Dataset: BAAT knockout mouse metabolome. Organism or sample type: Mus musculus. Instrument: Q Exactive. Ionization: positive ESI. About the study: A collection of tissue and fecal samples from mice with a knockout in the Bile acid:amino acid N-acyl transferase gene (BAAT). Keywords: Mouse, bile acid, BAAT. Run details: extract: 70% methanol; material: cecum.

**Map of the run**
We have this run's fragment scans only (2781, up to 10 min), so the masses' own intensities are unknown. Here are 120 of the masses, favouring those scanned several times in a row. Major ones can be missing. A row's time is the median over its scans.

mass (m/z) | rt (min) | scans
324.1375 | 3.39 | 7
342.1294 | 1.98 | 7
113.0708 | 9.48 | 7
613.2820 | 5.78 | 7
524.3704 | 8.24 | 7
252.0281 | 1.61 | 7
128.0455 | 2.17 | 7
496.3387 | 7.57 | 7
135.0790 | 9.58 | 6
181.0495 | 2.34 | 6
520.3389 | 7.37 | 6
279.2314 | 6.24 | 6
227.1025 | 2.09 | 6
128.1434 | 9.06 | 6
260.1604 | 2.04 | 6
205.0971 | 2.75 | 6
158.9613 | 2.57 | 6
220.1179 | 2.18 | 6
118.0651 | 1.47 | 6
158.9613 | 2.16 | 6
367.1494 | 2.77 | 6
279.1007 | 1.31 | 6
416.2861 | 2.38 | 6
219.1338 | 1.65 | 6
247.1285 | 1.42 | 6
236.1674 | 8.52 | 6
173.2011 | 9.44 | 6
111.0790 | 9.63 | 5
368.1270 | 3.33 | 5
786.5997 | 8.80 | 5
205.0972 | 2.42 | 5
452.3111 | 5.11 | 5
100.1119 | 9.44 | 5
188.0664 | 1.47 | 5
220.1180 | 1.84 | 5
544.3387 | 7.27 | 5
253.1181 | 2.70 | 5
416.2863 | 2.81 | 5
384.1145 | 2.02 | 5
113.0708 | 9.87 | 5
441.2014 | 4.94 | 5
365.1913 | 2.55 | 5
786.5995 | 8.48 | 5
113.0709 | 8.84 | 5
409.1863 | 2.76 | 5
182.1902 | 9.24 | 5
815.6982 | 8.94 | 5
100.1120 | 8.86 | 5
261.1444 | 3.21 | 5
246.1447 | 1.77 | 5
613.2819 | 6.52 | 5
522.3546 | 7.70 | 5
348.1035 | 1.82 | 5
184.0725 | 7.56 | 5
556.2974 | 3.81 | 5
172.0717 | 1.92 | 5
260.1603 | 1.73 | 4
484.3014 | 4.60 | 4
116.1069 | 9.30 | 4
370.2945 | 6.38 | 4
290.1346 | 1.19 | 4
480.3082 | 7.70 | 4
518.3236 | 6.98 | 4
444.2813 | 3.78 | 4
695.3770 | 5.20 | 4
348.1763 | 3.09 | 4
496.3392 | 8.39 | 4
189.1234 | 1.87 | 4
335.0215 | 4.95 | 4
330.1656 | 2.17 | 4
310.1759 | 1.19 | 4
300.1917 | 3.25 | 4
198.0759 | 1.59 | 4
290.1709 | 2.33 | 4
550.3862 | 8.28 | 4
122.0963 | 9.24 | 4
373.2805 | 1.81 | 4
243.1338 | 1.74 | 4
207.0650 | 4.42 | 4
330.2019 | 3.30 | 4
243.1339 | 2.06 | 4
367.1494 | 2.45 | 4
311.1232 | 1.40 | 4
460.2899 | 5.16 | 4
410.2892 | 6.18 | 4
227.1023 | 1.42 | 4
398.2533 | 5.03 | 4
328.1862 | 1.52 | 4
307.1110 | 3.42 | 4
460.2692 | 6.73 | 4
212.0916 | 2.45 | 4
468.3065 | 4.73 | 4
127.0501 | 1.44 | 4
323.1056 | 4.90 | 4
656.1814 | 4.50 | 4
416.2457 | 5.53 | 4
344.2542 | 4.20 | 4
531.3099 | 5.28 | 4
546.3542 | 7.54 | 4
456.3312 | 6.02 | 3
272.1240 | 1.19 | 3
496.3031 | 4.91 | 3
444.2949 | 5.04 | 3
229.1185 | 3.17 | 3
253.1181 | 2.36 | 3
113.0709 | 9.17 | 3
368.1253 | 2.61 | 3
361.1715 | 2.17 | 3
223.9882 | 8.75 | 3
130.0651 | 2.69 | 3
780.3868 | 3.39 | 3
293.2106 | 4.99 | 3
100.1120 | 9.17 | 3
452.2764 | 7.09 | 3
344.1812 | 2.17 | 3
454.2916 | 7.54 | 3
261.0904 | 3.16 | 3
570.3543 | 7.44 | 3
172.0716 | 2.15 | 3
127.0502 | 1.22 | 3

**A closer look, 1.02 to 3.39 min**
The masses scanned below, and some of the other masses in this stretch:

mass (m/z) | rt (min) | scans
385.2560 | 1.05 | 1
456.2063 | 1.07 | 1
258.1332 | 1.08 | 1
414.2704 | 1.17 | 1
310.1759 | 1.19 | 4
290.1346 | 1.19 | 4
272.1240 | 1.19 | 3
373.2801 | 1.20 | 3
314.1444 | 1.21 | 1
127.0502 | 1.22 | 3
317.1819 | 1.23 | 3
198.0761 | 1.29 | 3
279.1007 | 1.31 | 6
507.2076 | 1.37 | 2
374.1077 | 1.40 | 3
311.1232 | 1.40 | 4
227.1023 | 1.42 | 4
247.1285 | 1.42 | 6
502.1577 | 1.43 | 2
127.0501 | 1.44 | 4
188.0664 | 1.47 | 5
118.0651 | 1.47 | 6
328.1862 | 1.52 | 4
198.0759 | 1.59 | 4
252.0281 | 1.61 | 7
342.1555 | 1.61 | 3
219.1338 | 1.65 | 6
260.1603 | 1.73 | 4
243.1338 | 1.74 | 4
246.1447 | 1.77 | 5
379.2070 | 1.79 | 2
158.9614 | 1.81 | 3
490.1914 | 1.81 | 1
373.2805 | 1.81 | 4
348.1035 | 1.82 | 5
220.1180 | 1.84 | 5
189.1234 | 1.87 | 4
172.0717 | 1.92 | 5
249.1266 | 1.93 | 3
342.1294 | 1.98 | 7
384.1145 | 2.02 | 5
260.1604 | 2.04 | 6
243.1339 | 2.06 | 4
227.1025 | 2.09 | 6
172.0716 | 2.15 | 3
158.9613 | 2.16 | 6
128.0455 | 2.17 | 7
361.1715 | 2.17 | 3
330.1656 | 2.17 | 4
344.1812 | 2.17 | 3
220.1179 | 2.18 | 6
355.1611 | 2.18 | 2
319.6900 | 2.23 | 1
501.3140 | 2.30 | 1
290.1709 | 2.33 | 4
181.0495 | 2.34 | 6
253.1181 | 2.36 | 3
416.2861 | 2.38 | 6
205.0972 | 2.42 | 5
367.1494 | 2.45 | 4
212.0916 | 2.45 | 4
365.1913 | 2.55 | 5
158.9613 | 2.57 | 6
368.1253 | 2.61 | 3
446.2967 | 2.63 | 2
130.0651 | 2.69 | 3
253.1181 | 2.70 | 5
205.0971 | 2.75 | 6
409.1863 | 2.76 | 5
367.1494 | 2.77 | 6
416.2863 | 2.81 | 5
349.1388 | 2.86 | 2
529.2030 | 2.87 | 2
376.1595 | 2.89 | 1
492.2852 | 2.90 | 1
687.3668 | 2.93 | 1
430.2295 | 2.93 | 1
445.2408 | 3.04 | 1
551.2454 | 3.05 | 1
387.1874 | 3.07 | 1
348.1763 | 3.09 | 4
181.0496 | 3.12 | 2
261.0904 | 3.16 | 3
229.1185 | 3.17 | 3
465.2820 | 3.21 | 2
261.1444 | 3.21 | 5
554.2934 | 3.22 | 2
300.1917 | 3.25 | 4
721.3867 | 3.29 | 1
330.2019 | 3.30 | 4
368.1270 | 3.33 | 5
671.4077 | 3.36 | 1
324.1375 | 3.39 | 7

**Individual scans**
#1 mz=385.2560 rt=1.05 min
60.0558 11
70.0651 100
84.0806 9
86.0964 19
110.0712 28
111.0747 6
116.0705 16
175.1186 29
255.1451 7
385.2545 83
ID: Level 3: C17H32N6O4 | [M+H]+ | C1CCN(C(=O)C(N)C(C)CC)C1C(=O)NC(CCCN=C(N)N)C(=O)O or isomer.
Peak assignments:
m/z 70.0651 C4H8N+
m/z 84.0806 C5H10N+
m/z 86.0964 C5H12N+
m/z 110.0712 C5H8N3+
m/z 116.0705 C5H10NO2+
m/z 175.1186 C6H15N4O2+
m/z 255.1451 C11H19N4O3+
m/z 385.2545 C17H33N6O4+ (precursor)

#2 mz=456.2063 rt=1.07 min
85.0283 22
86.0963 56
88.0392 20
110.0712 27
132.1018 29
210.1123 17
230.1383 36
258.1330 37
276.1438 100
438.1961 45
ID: Ion formula C18H34NO12+; adduct and structure open. (p = 1.00).
Peak assignments:
m/z 85.0283 C4H5O2+
m/z 86.0963 C5H12N+
m/z 88.0392 C3H6NO2+
m/z 132.1018 C6H14NO2+
m/z 210.1123 C11H16NO3+
m/z 230.1383 C11H20NO4+
m/z 258.1330 C12H20NO5+
m/z 276.1438 C12H22NO6+
m/z 438.1961 C18H32NO11+ loss of H2O

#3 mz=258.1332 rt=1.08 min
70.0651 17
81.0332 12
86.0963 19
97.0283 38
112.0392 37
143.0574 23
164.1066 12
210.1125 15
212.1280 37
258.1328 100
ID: Ion formula C12H20NO5+; adduct and structure open. (p = 0.98).
Peak assignments:
m/z 70.0651 C4H8N+
m/z 81.0332 C5H5O+
m/z 86.0963 C5H12N+
m/z 97.0283 C5H5O2+
m/z 112.0392 C5H6NO2+
m/z 164.1066 C10H14NO+ loss of C2H6O4
m/z 210.1125 C11H16NO3+ loss of CH4O2
m/z 212.1280 C11H18NO3+ loss of CH2O2
m/z 258.1328 C12H20NO5+ (precursor)

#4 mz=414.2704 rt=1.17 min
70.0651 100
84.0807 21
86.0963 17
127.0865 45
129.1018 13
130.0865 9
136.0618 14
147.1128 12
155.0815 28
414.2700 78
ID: C19H36N5O5+; most likely C19H35N5O5 as [M+H]+. No structure assigned. (p = 0.98).
Structure candidates for C19H35N5O5 [M+H]+, most likely first:
CC(C)CC(N)C(=O)NCC(=O)N1CCCC1C(=O)NC(CCCCN)C(=O)O (in silico): 11%
CCC(C)C(N)C(=O)NCC(=O)N1CCCC1C(=O)NC(CCCCN)C(=O)O (in silico): 6%
other: 83%
Peak assignments:
m/z 70.0651 C4H8N+
m/z 84.0807 C5H10N+
m/z 86.0963 C5H12N+
m/z 127.0865 C6H11N2O+
m/z 129.1018 C6H13N2O+
m/z 130.0865 C6H12NO2+
m/z 136.0618 C5H6N5+
m/z 147.1128 C6H15N2O2+
m/z 155.0815 C7H11N2O2+
m/z 414.2700 C19H36N5O5+ (precursor)

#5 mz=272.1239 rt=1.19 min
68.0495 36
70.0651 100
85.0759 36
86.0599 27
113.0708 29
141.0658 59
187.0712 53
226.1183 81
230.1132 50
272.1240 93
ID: Ion formula C11H18N3O5+; adduct and structure open. (p = 0.98).
Peak assignments:
m/z 68.0495 C4H6N+
m/z 70.0651 C4H8N+
m/z 85.0759 C4H9N2+
m/z 86.0599 C4H8NO+
m/z 113.0708 C5H9N2O+
m/z 141.0658 C6H9N2O2+
m/z 187.0712 C7H11N2O4+ loss of C4H7NO
m/z 226.1183 C10H16N3O3+ loss of CH2O2
m/z 230.1132 C9H16N3O4+ loss of C2H2O
m/z 272.1240 C11H18N3O5+ (precursor)

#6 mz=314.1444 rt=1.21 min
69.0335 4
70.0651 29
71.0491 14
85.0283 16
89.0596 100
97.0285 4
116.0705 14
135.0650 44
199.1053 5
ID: Ion formula C11H24NO9+; adduct and structure open. (p = 1.00).
Peak assignments:
m/z 69.0335 C4H5O+
m/z 71.0491 C4H7O+
m/z 85.0283 C4H5O2+
m/z 89.0596 C4H9O2+
m/z 97.0285 C5H5O2+
m/z 135.0650 C5H11O4+

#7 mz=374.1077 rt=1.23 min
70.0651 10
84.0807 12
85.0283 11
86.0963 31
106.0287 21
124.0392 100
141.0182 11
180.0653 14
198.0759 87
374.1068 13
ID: Ion formula C15H20NO10+; adduct and structure open. (p = 1.00). Class: Organooxygen compounds.
Peak assignments:
m/z 70.0651 C4H8N+
m/z 84.0807 C5H10N+
m/z 85.0283 C4H5O2+
m/z 86.0963 C5H12N+
m/z 106.0287 C6H4NO+
m/z 124.0392 C6H6NO2+
m/z 141.0182 C6H5O4+
m/z 180.0653 C9H10NO3+
m/z 198.0759 C9H12NO4+
m/z 374.1068 C15H20NO10+ (precursor)

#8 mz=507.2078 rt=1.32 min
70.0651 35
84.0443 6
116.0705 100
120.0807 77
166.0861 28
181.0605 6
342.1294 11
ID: C23H31N4O9+; most likely C23H30N4O9 as [M+H]+. No structure assigned. (p = 0.98).
Structure candidates for C23H30N4O9 [M+H]+, most likely first:
NC(CCC(=O)O)C(=O)NC(CC(=O)O)C(=O)NC(Cc1ccccc1)C(=O)N1CCCC1C(=O)O (in silico): 20%
other: 80%
Peak assignments:
m/z 70.0651 C4H8N+
m/z 84.0443 C4H6NO+
m/z 116.0705 C5H10NO2+
m/z 120.0807 C8H10N+
m/z 166.0861 C9H12NO2+
m/z 181.0605 C8H9N2O3+
m/z 342.1294 C14H20N3O7+

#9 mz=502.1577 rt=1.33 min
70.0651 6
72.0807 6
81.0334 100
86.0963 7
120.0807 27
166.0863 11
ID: By mass alone: 120.0807 C8H10N+, 86.0963 C5H12N+, 81.0334 C5H5O+, 72.0807 C4H10N+, 70.0651 C4H8N+. Commonly read as 120.0807 (phenylalanine immonium), though other structures fit. Tentative formulas, best first: C20H29N3O10P+, score 0.18.

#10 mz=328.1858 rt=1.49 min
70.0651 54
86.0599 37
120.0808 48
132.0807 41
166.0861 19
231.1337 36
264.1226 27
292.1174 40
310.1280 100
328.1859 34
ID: C15H26N3O5+; most likely C15H25N3O5 as [M+H]+. No structure assigned. (p = 0.93).
Structure candidates for C15H25N3O5 [M+H]+, most likely first:
CC(C)C(NC(=O)C1CC(O)CN1C(=O)C1CCCN1)C(=O)O (in silico): 15%
other: 85%
Peak assignments:
m/z 70.0651 C4H8N+
m/z 86.0599 C4H8NO+
m/z 120.0808 C8H10N+
m/z 132.0807 C9H10N+
m/z 166.0861 C9H12NO2+
m/z 231.1337 C10H19N2O4+ loss of C5H7NO
m/z 264.1226 C14H18NO4+
m/z 328.1859 C15H26N3O5+ (precursor)

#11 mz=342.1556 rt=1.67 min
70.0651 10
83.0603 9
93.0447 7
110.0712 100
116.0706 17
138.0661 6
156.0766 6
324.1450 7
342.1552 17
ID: Level 3: C17H19N5O3 | [M+H]+ | His Trp from METLIN or isomer | NC(Cc1c[nH]cn1)C(=O)NC(Cc1c[nH]c2ccccc12)C(=O)O.
Peak assignments:
m/z 83.0603 C4H7N2+
m/z 110.0712 C5H8N3+
m/z 138.0661 C6H8N3O+
m/z 156.0766 C6H10N3O2+
m/z 324.1450 C17H18N5O2+ loss of H2O
m/z 342.1552 C17H20N5O3+ (precursor)

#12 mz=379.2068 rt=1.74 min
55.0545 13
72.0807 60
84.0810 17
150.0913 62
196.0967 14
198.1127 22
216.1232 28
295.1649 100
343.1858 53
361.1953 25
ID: C16H31N2O8+; most likely C16H30N2O8 as [M+H]+. No structure assigned. (p = 0.95).
Structure candidates for C16H30N2O8 [M+H]+, most likely first:
CC(C)C(NC(=O)C(NCC(=O)C(O)C(O)C(O)CO)C(C)C)C(=O)O (in silico): 15%
CC(C)C(NC(=O)C(NCC1(O)OCC(O)C(O)C1O)C(C)C)C(=O)O (in silico): 4%
other: 81%
Peak assignments:
m/z 55.0545 C4H7+
m/z 72.0807 C4H10N+
m/z 84.0810 C5H10N+
m/z 150.0913 C9H12NO+
m/z 196.0967 C10H14NO3+
m/z 198.1127 C10H16NO3+
m/z 216.1232 C10H18NO4+
m/z 295.1649 C15H23N2O4+
m/z 343.1858 C16H27N2O6+ loss of 2 H2O
m/z 361.1953 C16H29N2O7+ loss of H2O

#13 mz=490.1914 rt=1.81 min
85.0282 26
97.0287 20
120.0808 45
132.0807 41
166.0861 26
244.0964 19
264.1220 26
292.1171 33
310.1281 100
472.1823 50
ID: Ion formula C21H32NO12+; adduct and structure open. (p = 1.00).
Peak assignments:
m/z 85.0282 C4H5O2+
m/z 97.0287 C5H5O2+
m/z 120.0808 C8H10N+
m/z 132.0807 C9H10N+
m/z 166.0861 C9H12NO2+
m/z 244.0964 C14H14NO3+
m/z 264.1220 C14H18NO4+
m/z 292.1171 C15H18NO5+
m/z 310.1281 C15H20NO6+
m/z 472.1823 C21H30NO11+ loss of H2O

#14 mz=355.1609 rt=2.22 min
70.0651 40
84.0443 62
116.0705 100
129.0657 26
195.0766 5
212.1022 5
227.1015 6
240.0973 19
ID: C15H23N4O6+; most likely C15H22N4O6 as [M+H]+. No structure assigned. (p = 0.99).
Structure candidates for C15H22N4O6 [M+H]+, most likely first:
NC(=O)CCC(NC(=O)C1CCC(=O)N1)C(=O)N1CCCC1C(=O)O (in silico): 22%
other: 78%
Peak assignments:
m/z 70.0651 C4H8N+
m/z 84.0443 C4H6NO+
m/z 116.0705 C5H10NO2+
m/z 129.0657 C5H9N2O2+
m/z 195.0766 C9H11N2O3+
m/z 212.1022 C9H14N3O3+
m/z 227.1015 C10H15N2O4+
m/z 240.0973 C10H14N3O4+

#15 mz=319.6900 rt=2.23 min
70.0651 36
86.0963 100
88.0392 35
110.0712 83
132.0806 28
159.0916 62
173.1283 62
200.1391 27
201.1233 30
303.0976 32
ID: By mass alone: 110.0712 C5H8N3+, 88.0392 C3H6NO2+, 86.0963 C5H12N+, 70.0651 C4H8N+. Commonly read as 110.0712 (histidine immonium), 86.0963 (leucine or isoleucine immonium), 70.0651 (proline immonium), though other structures fit.

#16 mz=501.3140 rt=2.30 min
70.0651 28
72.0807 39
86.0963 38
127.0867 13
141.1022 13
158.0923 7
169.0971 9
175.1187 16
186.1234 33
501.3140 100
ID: C21H41N8O6+; most likely C21H40N8O6 as [M+H]+. No structure assigned. (p = 0.99).
Structure candidates for C21H40N8O6 [M+H]+, most likely first:
CCC(C)C(NC(=O)C(NC(=O)C(N)CC(N)=O)C(C)C)C(=O)NC(CCCNC(=N)N)C(=O)O (in silico): 10%
CC(C)CC(NC(=O)C(NC(=O)C(N)CC(N)=O)C(C)C)C(=O)NC(CCCNC(=N)N)C(=O)O (in silico): 6%
other: 84%
Peak assignments:
m/z 70.0651 C4H8N+
m/z 72.0807 C4H10N+
m/z 86.0963 C5H12N+
m/z 127.0867 C6H11N2O+
m/z 141.1022 C7H13N2O+
m/z 158.0923 C6H12N3O2+
m/z 169.0971 C8H13N2O2+
m/z 175.1187 C6H15N4O2+
m/z 186.1234 C8H16N3O2+
m/z 501.3140 C21H41N8O6+ (precursor)

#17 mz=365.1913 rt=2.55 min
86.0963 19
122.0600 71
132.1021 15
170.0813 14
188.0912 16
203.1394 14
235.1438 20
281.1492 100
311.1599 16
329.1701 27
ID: C15H29N2O8+; most likely C15H28N2O8 as [M+H]+. No structure assigned. (p = 0.98). Class: Carboxylic acids and derivatives.
Peak assignments:
m/z 86.0963 C5H12N+
m/z 122.0600 C7H8NO+
m/z 132.1021 C6H14NO2+
m/z 170.0813 C8H12NO3+
m/z 188.0912 C8H14NO4+
m/z 203.1394 C9H19N2O3+
m/z 235.1438 C13H19N2O2+
m/z 281.1492 C14H21N2O4+
m/z 311.1599 C15H23N2O5+ loss of 3 H2O
m/z 329.1701 C15H25N2O6+ loss of 2 H2O

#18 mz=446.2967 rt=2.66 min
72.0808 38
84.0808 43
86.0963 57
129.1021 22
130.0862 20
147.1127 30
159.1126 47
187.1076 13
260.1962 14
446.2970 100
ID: C20H40N5O6+; most likely C20H39N5O6 as [M+H]+. No structure assigned. (p = 1.00).
Peak assignments:
m/z 72.0808 C4H10N+
m/z 84.0808 C5H10N+
m/z 86.0963 C5H12N+
m/z 129.1021 C6H13N2O+
m/z 130.0862 C6H12NO2+
m/z 147.1127 C6H15N2O2+
m/z 159.1126 C7H15N2O2+
m/z 187.1076 C8H15N2O3+
m/z 260.1962 C12H26N3O3+
m/z 446.2970 C20H40N5O6+ (precursor)

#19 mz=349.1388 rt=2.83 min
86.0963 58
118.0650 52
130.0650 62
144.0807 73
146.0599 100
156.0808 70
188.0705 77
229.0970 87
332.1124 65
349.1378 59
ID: Ion formula C17H21N2O6+; adduct and structure open. (p = 1.00).
Peak assignments:
m/z 86.0963 C5H12N+
m/z 118.0650 C8H8N+
m/z 130.0650 C9H8N+
m/z 144.0807 C10H10N+
m/z 146.0599 C9H8NO+
m/z 156.0808 C11H10N+
m/z 188.0705 C11H10NO2+
m/z 229.0970 C13H13N2O2+
m/z 332.1124 C17H18NO6+ loss of NH3
m/z 349.1378 C17H21N2O6+ (precursor)

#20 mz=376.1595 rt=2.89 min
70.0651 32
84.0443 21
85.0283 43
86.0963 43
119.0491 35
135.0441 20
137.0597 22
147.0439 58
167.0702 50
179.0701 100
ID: Ion formula C16H26NO9+; adduct and structure open. (p = 0.95).
Peak assignments:
m/z 85.0283 C4H5O2+
m/z 119.0491 C8H7O+
m/z 135.0441 C8H7O2+
m/z 137.0597 C8H9O2+
m/z 147.0439 C9H7O2+
m/z 167.0702 C9H11O3+
m/z 179.0701 C10H11O3+

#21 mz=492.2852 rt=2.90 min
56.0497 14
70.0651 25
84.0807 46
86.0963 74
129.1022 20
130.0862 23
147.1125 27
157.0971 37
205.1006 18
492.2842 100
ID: C21H42N5O6S+; most likely C21H41N5O6S as [M+H]+. No structure assigned. (p = 0.90).
Structure candidates for C21H41N5O6S [M+H]+, most likely first:
CSCCC(NC(=O)C(N)C(C)O)C(=O)NC(CCCCN)C(=O)NC(CC(C)C)C(=O)O (in silico): 7%
CCC(C)C(NC(=O)C(CCCCN)NC(=O)C(CCSC)NC(=O)C(N)C(C)O)C(=O)O (in silico): 3%
other: 90%
Peak assignments:
m/z 56.0497 C3H6N+
m/z 70.0651 C4H8N+
m/z 84.0807 C5H10N+
m/z 86.0963 C5H12N+
m/z 129.1022 C6H13N2O+
m/z 130.0862 C6H12NO2+
m/z 147.1125 C6H15N2O2+
m/z 157.0971 C7H13N2O2+
m/z 492.2842 C21H42N5O6S+ (precursor)

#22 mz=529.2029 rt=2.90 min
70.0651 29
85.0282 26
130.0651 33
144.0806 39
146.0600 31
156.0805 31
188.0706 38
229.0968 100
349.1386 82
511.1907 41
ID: C23H33N2O12+; most likely C23H32N2O12 as [M+H]+. No structure assigned. (p = 0.99).
Peak assignments:
m/z 70.0651 C4H8N+
m/z 85.0282 C4H5O2+
m/z 130.0651 C9H8N+
m/z 144.0806 C10H10N+
m/z 146.0600 C9H8NO+
m/z 156.0805 C11H10N+
m/z 188.0706 C11H10NO2+
m/z 229.0968 C13H13N2O2+
m/z 349.1386 C17H21N2O6+
m/z 511.1907 C23H31N2O11+ loss of H2O

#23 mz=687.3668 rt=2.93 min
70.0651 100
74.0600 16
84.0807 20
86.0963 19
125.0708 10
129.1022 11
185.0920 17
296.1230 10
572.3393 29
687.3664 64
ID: By mass alone: 129.1022 C6H13N2O+, 125.0708 C6H9N2O+, 86.0963 C5H12N+, 84.0807 C5H10N+, 74.0600 C3H8NO+, 70.0651 C4H8N+. Commonly read as 86.0963 (leucine or isoleucine immonium), 84.0807 (lysine or pipecolate immonium), 70.0651 (proline immonium), though other structures fit.

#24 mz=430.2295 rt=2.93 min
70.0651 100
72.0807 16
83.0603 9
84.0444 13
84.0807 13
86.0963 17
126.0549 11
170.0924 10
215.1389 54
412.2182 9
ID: C18H32N5O7+; most likely C18H31N5O7 as [M+H]+. No structure assigned. (p = 0.99).
Structure candidates for C18H31N5O7 [M+H]+, most likely first:
CC(C)C(NC(=O)C1CCCN1C(=O)C(CO)NC(=O)C(N)CCC(N)=O)C(=O)O (in silico): 13%
other: 87%
Peak assignments:
m/z 70.0651 C4H8N+
m/z 72.0807 C4H10N+
m/z 83.0603 C4H7N2+
m/z 84.0444 C4H6NO+
m/z 84.0807 C5H10N+
m/z 86.0963 C5H12N+
m/z 126.0549 C6H8NO2+
m/z 170.0924 C7H12N3O2+
m/z 215.1389 C10H19N2O3+
m/z 412.2182 C18H30N5O6+ loss of H2O

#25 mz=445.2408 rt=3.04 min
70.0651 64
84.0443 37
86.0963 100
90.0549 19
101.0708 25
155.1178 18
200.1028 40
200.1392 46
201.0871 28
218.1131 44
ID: C18H33N6O7+; most likely C18H32N6O7 as [M+H]+. No structure assigned. (p = 0.96).
Peak assignments:
m/z 70.0651 C4H8N+
m/z 84.0443 C4H6NO+
m/z 86.0963 C5H12N+
m/z 90.0549 C3H8NO2+
m/z 101.0708 C4H9N2O+
m/z 155.1178 C8H15N2O+
m/z 200.1028 C8H14N3O3+
m/z 200.1392 C9H18N3O2+
m/z 201.0871 C8H13N2O4+
m/z 218.1131 C8H16N3O4+

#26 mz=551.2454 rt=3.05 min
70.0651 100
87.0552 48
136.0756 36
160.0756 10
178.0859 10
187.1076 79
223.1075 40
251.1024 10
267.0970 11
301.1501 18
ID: C24H35N6O9+; most likely C24H34N6O9 as [M+H]+. No structure assigned. (p = 0.99).
Structure candidates for C24H34N6O9 [M+H]+, most likely first:
CC(NC(=O)C1CCCN1C(=O)C(CC(N)=O)NC(=O)C(Cc1ccc(O)cc1)NC(=O)C(N)CO)C(=O)O (in silico): 21%
other: 79%
Peak assignments:
m/z 70.0651 C4H8N+
m/z 87.0552 C3H7N2O+
m/z 136.0756 C8H10NO+
m/z 160.0756 C10H10NO+
m/z 178.0859 C10H12NO2+
m/z 187.1076 C8H15N2O3+
m/z 223.1075 C11H15N2O3+
m/z 251.1024 C12H15N2O4+
m/z 267.0970 C12H15N2O5+

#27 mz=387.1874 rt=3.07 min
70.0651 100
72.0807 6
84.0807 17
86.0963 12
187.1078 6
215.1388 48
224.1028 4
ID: C16H27N4O7+; most likely C16H26N4O7 as [M+H]+. No structure assigned. (p = 0.99).
Structure candidates for C16H26N4O7 [M+H]+, most likely first:
CC(C)C(NC(=O)C1CCCN1C(=O)CNC(=O)C(N)CC(=O)O)C(=O)O (in silico): 19%
other: 81%
Peak assignments:
m/z 70.0651 C4H8N+
m/z 72.0807 C4H10N+
m/z 84.0807 C5H10N+
m/z 86.0963 C5H12N+
m/z 187.1078 C8H15N2O3+
m/z 215.1388 C10H19N2O3+
m/z 224.1028 C10H14N3O3+

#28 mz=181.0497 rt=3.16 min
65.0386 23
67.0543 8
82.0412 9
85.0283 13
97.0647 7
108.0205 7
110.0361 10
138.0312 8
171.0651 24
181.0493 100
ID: [M+H-H2O]+, C9H10O5, COc1cc(C(=O)O)cc(OC)c1O, Syringic acid [level 2].
Peak assignments:
m/z 65.0386 C5H5+
m/z 67.0543 C5H7+
m/z 85.0283 C4H5O2+ loss of C5H4O2
m/z 97.0647 C6H9O+ loss of C3O3
m/z 108.0205 C6H4O2+•
m/z 110.0361 C6H6O2+•
m/z 138.0312 C7H6O3+•
m/z 181.0493 C9H9O4+ (precursor)

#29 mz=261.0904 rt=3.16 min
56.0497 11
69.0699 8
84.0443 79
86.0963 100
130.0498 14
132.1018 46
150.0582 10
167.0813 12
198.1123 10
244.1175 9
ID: Tentative composition C10H17N2O4S+. (p = 0.82).
Peak assignments:
m/z 56.0497 C3H6N+
m/z 69.0699 C5H9+
m/z 84.0443 C4H6NO+
m/z 86.0963 C5H12N+
m/z 130.0498 C5H8NO3+
m/z 132.1018 C6H14NO2+
m/z 150.0582 C5H12NO2S+
m/z 167.0813 C8H11N2O2+ loss of C2H6O2S
m/z 198.1123 C10H16NO3+ loss of HNOS

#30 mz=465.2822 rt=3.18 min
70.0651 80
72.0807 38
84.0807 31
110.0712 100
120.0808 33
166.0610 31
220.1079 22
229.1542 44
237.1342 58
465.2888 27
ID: C22H37N6O5+; most likely C22H36N6O5 as [M+H]+. No structure assigned. (p = 0.96). Class: Polypeptides.
Peak assignments:
m/z 70.0651 C4H8N+
m/z 72.0807 C4H10N+
m/z 84.0807 C5H10N+
m/z 110.0712 C5H8N3+
m/z 120.0808 C8H10N+
m/z 166.0610 C7H8N3O2+
m/z 220.1079 C11H14N3O2+
m/z 229.1542 C11H21N2O3+
m/z 237.1342 C11H17N4O2+

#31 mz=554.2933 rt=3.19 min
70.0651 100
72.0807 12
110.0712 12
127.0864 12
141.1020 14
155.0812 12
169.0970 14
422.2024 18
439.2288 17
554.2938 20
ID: C24H40N7O8+; most likely C24H39N7O8 as [M+H]+. No structure assigned. (p = 0.92). Class: Polypeptides.
Peak assignments:
m/z 70.0651 C4H8N+
m/z 72.0807 C4H10N+
m/z 110.0712 C5H8N3+
m/z 127.0864 C6H11N2O+
m/z 141.1020 C7H13N2O+
m/z 155.0812 C7H11N2O2+
m/z 169.0970 C8H13N2O2+
m/z 422.2024 C19H28N5O6+
m/z 439.2288 C19H31N6O6+
m/z 554.2938 C24H40N7O8+ (precursor)

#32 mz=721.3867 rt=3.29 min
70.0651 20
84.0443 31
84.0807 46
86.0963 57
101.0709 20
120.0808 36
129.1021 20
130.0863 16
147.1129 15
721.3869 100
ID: Tentative composition C33H53N8O10+. (p = 0.54).
Peak assignments:
m/z 70.0651 C4H8N+
m/z 84.0443 C4H6NO+
m/z 84.0807 C5H10N+
m/z 86.0963 C5H12N+
m/z 101.0709 C4H9N2O+
m/z 120.0808 C8H10N+
m/z 129.1021 C6H13N2O+
m/z 130.0863 C6H12NO2+
m/z 147.1129 C6H15N2O2+
m/z 721.3869 C33H53N8O10+ (precursor)

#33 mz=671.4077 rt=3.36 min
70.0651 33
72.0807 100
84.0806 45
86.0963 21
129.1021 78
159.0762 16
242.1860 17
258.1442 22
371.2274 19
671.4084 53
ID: Tentative composition C30H55N8O9+. (p = 0.54).
Peak assignments:
m/z 70.0651 C4H8N+
m/z 72.0807 C4H10N+
m/z 84.0806 C5H10N+
m/z 86.0963 C5H12N+
m/z 129.1021 C6H13N2O+
m/z 159.0762 C6H11N2O3+
m/z 242.1860 C12H24N3O2+
m/z 258.1442 C11H20N3O4+
m/z 671.4084 C30H55N8O9+ (precursor)

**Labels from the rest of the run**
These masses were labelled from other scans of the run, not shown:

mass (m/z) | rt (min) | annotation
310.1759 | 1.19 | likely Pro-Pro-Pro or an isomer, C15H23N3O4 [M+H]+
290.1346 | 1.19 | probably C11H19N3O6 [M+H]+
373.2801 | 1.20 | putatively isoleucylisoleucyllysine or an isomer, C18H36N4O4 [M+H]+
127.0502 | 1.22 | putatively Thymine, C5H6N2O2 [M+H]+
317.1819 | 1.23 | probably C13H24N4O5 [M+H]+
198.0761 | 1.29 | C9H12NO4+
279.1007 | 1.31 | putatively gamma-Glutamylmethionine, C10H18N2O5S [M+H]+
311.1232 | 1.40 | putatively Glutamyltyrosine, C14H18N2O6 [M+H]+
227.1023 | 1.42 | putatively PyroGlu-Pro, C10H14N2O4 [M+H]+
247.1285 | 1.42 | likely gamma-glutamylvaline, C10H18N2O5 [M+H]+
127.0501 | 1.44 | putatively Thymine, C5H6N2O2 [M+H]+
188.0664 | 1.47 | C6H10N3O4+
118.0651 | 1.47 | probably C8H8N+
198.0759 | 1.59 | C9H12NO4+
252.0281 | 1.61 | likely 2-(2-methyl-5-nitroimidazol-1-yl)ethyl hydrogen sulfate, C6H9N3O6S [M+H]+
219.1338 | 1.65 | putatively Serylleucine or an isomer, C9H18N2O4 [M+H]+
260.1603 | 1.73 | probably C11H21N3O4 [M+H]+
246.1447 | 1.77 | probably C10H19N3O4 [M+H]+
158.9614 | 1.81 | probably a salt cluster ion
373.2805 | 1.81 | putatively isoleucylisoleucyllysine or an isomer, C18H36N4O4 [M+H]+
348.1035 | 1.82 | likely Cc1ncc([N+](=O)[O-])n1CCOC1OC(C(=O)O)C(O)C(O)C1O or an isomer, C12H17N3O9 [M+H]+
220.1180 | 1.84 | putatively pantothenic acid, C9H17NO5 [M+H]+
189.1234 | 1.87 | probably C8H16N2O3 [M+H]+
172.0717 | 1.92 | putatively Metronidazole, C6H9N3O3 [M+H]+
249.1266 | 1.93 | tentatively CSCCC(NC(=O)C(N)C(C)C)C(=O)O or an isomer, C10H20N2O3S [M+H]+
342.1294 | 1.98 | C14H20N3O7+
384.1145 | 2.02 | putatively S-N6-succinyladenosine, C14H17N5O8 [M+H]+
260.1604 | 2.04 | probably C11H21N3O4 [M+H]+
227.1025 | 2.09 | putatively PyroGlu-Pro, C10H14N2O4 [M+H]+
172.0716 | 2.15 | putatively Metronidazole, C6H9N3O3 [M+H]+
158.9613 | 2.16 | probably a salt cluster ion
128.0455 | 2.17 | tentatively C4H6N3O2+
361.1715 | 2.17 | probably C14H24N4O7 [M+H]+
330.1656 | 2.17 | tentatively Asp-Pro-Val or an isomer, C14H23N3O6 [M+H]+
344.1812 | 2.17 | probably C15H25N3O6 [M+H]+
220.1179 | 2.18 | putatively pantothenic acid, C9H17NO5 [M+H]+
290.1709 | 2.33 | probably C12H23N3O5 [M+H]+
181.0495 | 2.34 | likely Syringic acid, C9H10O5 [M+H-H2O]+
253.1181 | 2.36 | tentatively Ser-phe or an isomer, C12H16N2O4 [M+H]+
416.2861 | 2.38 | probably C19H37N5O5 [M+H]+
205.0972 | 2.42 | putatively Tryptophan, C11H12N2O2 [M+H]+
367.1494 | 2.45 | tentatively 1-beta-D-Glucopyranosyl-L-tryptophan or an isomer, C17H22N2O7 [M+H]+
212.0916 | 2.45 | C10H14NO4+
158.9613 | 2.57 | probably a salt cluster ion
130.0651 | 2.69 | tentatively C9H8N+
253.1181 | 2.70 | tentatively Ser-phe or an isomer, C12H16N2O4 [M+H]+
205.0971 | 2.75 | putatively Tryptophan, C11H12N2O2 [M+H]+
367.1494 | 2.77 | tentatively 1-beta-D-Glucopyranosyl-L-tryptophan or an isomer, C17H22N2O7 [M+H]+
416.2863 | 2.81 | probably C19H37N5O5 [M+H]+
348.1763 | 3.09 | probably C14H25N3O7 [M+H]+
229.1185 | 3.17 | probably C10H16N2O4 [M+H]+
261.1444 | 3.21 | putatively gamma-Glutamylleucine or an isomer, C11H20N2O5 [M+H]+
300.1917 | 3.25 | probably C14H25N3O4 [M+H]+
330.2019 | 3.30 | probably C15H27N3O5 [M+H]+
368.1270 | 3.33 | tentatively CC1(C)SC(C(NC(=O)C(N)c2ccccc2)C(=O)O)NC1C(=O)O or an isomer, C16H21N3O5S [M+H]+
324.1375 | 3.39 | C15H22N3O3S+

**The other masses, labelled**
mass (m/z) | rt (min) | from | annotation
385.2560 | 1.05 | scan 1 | tentatively CCC(C)C(N)C(=O)N1CCCC1C(=O)NC(CCCN=C(N)N)C(=O)O or an isomer, C17H32N6O4 [M+H]+
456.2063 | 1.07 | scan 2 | C18H34NO12+
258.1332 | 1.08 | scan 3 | C12H20NO5+
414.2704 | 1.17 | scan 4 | probably C19H35N5O5 [M+H]+
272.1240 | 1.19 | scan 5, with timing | probably [M+H-H2O]+ of the molecule that gives 290.1346 (C11H19N3O6)
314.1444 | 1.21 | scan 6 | C11H24NO9+
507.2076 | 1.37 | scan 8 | probably C23H30N4O9 [M+H]+
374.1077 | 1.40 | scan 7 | C15H20NO10+
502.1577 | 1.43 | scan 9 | unknown
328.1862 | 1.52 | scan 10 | probably C15H25N3O5 [M+H]+
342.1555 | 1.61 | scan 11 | tentatively His Trp from METLIN or an isomer, C17H19N5O3 [M+H]+
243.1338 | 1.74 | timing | probably [M+H-NH3]+ of the molecule that gives 260.1603 (C11H21N3O4)
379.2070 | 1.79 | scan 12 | probably C16H30N2O8 [M+H]+
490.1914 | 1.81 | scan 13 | C21H32NO12+
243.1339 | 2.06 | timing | probably [M+H-NH3]+ of the molecule that gives 260.1604 (C11H21N3O4)
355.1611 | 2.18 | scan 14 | probably C15H22N4O6 [M+H]+
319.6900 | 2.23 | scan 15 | unknown
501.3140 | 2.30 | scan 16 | probably C21H40N8O6 [M+H]+
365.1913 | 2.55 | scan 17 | probably C15H28N2O8 [M+H]+
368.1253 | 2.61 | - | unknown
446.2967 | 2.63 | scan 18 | probably C20H39N5O6 [M+H]+
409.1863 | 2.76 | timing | probably [2M+H]+ of the molecule that gives 205.0971 (putatively Tryptophan)
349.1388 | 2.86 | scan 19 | C17H21N2O6+
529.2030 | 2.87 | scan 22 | probably C23H32N2O12 [M+H]+
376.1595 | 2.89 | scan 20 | C16H26NO9+
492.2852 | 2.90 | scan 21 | probably C21H41N5O6S [M+H]+
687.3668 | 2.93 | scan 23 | unknown
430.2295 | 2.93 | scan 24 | probably C18H31N5O7 [M+H]+
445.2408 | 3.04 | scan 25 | probably C18H32N6O7 [M+H]+
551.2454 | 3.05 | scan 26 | probably C24H34N6O9 [M+H]+
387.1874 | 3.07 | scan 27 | probably C16H26N4O7 [M+H]+
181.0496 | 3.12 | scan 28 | putatively Syringic acid, C9H10O5 [M+H-H2O]+
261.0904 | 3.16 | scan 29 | tentatively C10H17N2O4S+
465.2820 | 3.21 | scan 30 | probably C22H36N6O5 [M+H]+
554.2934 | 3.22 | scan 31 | probably C24H39N7O8 [M+H]+
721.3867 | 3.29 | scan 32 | tentatively C33H53N8O10+
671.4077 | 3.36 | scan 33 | tentatively C30H55N8O9+

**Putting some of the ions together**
- At 1.19 min, 2 masses probably come from one molecule, C11H19N3O6: 290.1346 [M+H]+ and 272.1240 [M+H-H2O]+.
- At 1.73 min, 2 masses probably come from one molecule, C11H21N3O4: 260.1603 [M+H]+ and 243.1338 [M+H-NH3]+.
- At 2.04 min, 2 masses probably come from one molecule, C11H21N3O4: 260.1604 [M+H]+ and 243.1339 [M+H-NH3]+.
- At 2.75 min, 2 masses probably come from one molecule, putatively Tryptophan (C11H12N2O2): 205.0971 [M+H]+ and 409.1863 [2M+H]+.